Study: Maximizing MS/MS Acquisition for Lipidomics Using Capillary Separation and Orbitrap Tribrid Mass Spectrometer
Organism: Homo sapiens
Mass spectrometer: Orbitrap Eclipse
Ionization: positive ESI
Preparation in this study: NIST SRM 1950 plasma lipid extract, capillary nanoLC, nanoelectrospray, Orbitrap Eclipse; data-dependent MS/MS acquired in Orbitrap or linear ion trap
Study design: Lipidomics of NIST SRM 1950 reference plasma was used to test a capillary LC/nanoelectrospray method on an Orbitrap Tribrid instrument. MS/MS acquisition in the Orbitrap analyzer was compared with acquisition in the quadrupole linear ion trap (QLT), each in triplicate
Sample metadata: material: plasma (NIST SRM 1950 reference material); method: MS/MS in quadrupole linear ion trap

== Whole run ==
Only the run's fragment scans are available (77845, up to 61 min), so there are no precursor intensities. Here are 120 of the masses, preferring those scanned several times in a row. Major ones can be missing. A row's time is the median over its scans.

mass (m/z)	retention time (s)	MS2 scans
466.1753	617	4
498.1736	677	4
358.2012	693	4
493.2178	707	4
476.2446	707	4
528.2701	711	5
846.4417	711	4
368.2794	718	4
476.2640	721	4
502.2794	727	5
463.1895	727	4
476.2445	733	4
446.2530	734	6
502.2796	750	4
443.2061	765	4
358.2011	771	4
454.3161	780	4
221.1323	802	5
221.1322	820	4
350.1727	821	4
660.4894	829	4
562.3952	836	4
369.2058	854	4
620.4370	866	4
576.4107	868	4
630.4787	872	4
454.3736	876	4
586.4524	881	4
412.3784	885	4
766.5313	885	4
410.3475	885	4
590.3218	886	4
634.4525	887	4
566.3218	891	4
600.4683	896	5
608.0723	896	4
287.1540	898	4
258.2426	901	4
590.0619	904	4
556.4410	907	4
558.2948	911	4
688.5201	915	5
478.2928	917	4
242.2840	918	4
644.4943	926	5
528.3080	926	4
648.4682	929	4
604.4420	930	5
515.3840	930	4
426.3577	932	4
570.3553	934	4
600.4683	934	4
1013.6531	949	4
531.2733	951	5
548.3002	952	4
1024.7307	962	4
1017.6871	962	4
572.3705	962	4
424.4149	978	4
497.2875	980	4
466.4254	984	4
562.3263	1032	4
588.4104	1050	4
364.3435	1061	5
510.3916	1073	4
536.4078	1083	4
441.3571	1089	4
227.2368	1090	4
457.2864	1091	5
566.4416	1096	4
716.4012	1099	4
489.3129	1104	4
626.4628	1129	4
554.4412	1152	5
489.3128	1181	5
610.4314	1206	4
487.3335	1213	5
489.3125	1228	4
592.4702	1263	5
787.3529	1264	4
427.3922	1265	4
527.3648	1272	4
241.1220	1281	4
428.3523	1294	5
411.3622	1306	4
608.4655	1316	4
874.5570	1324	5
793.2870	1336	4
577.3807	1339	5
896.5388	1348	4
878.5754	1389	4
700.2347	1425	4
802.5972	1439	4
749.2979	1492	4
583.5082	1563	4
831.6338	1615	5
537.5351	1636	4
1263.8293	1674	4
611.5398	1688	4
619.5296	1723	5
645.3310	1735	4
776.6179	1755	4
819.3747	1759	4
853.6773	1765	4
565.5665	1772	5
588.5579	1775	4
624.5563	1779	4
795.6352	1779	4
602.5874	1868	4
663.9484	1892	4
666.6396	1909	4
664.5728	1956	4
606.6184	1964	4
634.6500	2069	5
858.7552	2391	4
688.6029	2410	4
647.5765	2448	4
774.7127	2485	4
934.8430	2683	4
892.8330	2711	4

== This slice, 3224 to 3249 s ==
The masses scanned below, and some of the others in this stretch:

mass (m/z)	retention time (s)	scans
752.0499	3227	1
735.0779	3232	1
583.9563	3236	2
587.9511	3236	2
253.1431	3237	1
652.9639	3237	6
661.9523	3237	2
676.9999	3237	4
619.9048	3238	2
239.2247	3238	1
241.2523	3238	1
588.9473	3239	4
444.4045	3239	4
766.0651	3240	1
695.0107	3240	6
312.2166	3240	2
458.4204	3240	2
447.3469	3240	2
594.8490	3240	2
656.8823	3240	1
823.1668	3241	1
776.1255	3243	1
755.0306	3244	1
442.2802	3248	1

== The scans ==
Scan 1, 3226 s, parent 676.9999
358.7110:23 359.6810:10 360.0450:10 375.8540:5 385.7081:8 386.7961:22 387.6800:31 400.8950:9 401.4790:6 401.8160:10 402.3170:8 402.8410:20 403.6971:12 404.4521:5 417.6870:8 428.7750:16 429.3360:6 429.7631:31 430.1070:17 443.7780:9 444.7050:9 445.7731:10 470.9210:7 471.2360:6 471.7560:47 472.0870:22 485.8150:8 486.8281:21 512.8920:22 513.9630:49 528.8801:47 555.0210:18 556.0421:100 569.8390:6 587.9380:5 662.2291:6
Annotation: Reads as inorganic or metal-containing ion. Estimated probability 0.65.

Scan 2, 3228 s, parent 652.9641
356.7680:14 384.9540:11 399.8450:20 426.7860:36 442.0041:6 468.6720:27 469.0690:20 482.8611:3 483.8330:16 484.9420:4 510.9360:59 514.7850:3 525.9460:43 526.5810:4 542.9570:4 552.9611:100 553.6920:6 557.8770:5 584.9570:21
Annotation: Reads as inorganic or metal-containing ion. Estimated probability 0.65.

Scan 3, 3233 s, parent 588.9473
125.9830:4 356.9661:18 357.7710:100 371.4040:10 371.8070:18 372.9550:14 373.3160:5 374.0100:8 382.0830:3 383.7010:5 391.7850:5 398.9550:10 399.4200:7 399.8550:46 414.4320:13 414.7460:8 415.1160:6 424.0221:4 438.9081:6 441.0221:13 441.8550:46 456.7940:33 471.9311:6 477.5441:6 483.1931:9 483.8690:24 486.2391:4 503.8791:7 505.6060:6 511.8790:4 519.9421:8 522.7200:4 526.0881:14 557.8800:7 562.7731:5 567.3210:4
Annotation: Reads as inorganic or metal-containing ion. Estimated probability 0.65.

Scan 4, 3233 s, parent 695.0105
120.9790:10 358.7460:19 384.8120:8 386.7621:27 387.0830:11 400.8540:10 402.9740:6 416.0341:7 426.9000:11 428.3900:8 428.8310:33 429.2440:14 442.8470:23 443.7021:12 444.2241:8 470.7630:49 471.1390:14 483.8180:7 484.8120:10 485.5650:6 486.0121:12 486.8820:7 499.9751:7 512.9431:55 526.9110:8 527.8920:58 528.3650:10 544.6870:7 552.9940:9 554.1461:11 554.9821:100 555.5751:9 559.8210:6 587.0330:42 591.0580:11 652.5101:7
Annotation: Reads as inorganic or metal-containing ion. Estimated probability 0.65.

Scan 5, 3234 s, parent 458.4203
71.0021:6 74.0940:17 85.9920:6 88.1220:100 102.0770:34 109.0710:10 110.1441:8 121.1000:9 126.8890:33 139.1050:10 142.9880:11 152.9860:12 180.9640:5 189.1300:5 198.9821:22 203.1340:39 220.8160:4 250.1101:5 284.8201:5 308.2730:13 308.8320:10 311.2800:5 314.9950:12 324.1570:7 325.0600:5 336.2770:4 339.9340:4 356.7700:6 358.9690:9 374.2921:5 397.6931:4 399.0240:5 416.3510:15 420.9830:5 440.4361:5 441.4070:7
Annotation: Best ion formula, uncertain: C27H56NO4+. A better scan would help confirm this. Some main peaks are unassigned, so the spectrum may be mixed.

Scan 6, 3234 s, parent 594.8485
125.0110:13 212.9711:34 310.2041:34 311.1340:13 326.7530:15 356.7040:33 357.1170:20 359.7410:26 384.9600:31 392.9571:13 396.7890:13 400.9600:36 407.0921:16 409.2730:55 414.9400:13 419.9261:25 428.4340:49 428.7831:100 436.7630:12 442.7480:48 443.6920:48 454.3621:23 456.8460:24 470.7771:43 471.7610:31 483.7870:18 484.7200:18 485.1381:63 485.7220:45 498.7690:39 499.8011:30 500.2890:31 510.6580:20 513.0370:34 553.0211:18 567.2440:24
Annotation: Reads as inorganic or metal-containing ion. Estimated probability 0.65.

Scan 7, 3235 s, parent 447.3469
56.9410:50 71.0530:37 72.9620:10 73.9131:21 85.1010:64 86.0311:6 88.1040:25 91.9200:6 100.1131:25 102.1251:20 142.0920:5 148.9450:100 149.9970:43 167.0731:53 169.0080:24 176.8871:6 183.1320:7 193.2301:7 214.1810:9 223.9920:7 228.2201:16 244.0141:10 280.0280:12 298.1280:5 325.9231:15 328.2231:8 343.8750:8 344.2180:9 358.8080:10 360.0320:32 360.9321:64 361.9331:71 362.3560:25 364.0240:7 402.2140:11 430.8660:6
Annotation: Best ion formula, uncertain: C28H47O4+. Some main peaks are unassigned, so the spectrum may be mixed.

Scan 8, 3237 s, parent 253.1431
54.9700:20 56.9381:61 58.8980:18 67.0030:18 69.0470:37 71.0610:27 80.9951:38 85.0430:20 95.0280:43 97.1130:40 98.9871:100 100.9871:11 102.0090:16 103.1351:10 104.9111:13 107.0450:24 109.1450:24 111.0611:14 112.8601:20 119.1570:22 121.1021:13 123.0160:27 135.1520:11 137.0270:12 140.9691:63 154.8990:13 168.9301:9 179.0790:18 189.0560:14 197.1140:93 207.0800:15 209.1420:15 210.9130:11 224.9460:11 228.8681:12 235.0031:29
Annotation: No confident formula. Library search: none.

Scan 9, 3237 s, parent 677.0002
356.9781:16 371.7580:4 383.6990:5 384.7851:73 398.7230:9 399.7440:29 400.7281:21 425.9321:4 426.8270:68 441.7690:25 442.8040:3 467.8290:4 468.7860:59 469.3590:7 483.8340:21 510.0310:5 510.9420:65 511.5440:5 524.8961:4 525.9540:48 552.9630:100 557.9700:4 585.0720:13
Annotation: Reads as inorganic or metal-containing ion. Estimated probability 0.65.

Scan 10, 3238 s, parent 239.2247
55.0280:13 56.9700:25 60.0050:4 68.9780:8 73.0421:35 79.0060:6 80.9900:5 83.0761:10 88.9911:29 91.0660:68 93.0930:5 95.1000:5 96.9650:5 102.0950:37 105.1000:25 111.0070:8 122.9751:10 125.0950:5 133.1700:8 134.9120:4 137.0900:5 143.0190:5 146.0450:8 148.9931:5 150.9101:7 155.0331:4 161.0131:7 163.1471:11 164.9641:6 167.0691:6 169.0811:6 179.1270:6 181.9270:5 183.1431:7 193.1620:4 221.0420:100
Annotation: No confident formula. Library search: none.

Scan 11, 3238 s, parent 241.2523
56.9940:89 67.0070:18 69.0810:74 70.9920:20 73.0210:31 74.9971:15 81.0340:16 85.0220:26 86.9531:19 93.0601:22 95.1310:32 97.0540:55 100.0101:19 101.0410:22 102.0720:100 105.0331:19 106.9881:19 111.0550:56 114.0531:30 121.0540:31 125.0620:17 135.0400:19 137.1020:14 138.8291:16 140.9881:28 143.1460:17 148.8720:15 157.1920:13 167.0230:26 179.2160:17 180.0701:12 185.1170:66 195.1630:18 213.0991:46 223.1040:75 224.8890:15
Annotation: No confident formula. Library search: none.

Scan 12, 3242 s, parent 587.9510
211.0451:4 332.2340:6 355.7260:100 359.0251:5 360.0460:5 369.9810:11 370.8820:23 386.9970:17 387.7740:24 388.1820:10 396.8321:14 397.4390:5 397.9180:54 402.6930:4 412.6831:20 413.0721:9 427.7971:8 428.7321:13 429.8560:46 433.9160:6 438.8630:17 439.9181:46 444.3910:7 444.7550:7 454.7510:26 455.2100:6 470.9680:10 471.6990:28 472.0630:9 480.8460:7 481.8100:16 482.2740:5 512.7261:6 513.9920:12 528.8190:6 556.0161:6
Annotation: Reads as inorganic or metal-containing ion. Estimated probability 0.65.

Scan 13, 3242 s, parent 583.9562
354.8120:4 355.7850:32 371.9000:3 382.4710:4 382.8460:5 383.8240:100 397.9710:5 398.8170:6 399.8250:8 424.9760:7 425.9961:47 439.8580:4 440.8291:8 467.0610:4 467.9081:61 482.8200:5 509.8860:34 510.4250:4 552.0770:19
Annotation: Reads as inorganic or metal-containing ion. Estimated probability 0.65.

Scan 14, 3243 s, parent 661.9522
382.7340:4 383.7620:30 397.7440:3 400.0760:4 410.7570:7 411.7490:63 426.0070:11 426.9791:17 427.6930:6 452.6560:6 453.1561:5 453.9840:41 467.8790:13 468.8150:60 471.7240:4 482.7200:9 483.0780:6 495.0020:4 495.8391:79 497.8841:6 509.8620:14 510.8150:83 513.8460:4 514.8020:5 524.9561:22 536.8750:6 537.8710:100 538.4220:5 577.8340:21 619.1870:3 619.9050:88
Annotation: Reads as inorganic or metal-containing ion. Estimated probability 0.65.

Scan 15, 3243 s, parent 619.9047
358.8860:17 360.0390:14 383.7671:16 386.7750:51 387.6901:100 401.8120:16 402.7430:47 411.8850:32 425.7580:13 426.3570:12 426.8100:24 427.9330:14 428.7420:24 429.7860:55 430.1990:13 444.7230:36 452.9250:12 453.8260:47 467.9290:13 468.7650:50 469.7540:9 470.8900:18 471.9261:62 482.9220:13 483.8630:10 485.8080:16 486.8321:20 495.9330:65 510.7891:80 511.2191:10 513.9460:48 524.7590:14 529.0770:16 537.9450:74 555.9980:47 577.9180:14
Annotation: Reads as inorganic or metal-containing ion. Estimated probability 0.65.

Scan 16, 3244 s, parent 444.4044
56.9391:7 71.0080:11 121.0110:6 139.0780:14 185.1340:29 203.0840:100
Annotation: Best ion formula, uncertain: C26H54NO4+.

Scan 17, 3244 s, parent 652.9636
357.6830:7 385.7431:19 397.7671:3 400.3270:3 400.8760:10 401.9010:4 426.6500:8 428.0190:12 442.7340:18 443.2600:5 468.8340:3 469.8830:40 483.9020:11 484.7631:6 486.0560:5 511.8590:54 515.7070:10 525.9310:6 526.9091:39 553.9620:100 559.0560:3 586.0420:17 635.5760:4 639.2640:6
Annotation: Reads as inorganic or metal-containing ion. Estimated probability 0.65.

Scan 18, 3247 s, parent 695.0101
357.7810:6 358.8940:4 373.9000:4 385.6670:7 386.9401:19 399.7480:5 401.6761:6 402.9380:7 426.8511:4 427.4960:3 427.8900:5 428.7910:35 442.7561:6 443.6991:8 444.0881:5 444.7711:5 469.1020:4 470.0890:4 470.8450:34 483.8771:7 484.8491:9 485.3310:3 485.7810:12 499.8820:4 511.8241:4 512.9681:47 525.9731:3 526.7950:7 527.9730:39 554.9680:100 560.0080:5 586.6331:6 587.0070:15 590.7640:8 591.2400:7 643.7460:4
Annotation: Reads as inorganic or metal-containing ion. Estimated probability 0.65.

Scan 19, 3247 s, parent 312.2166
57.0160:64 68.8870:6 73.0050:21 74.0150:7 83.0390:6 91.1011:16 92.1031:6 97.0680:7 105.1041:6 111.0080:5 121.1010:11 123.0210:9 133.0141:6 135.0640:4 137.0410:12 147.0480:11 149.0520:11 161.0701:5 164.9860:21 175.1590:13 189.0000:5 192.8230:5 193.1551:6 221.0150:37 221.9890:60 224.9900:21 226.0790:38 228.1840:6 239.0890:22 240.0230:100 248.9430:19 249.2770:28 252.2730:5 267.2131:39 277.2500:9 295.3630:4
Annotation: Best ion formula, uncertain: C17H30NO4+. A better scan would help confirm this. Some main peaks are unassigned, so the spectrum may be mixed.

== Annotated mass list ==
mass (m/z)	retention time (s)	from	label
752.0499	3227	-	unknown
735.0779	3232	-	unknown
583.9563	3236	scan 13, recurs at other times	probably an inorganic or metal-containing ion (perhaps background, or a peak's tail)
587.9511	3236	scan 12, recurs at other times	probably an inorganic or metal-containing ion (perhaps background, or a peak's tail)
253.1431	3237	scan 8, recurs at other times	unknown (perhaps background, or a peak's tail)
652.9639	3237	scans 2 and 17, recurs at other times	probably an inorganic or metal-containing ion (perhaps background, or a peak's tail)
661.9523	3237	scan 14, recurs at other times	probably an inorganic or metal-containing ion (perhaps background, or a peak's tail)
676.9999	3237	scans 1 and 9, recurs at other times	probably an inorganic or metal-containing ion (perhaps background, or a peak's tail)
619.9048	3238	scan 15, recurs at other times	probably an inorganic or metal-containing ion (perhaps background, or a peak's tail)
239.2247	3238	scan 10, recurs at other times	unknown (perhaps background, or a peak's tail)
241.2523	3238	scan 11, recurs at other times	unknown (perhaps background, or a peak's tail)
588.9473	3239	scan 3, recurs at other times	probably an inorganic or metal-containing ion (perhaps background, or a peak's tail)
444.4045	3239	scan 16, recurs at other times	tentatively C26H54NO4+ (perhaps background, or a peak's tail)
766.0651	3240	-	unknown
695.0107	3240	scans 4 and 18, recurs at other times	probably an inorganic or metal-containing ion (perhaps background, or a peak's tail)
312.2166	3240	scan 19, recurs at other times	tentatively C17H30NO4+ (the spectrum may be mixed) (perhaps background, or a peak's tail)
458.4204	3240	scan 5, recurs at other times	tentatively C27H56NO4+ (the spectrum may be mixed) (perhaps background, or a peak's tail)
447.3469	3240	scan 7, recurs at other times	tentatively C28H47O4+ (the spectrum may be mixed) (perhaps background, or a peak's tail)
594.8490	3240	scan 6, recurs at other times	probably an inorganic or metal-containing ion (perhaps background, or a peak's tail)
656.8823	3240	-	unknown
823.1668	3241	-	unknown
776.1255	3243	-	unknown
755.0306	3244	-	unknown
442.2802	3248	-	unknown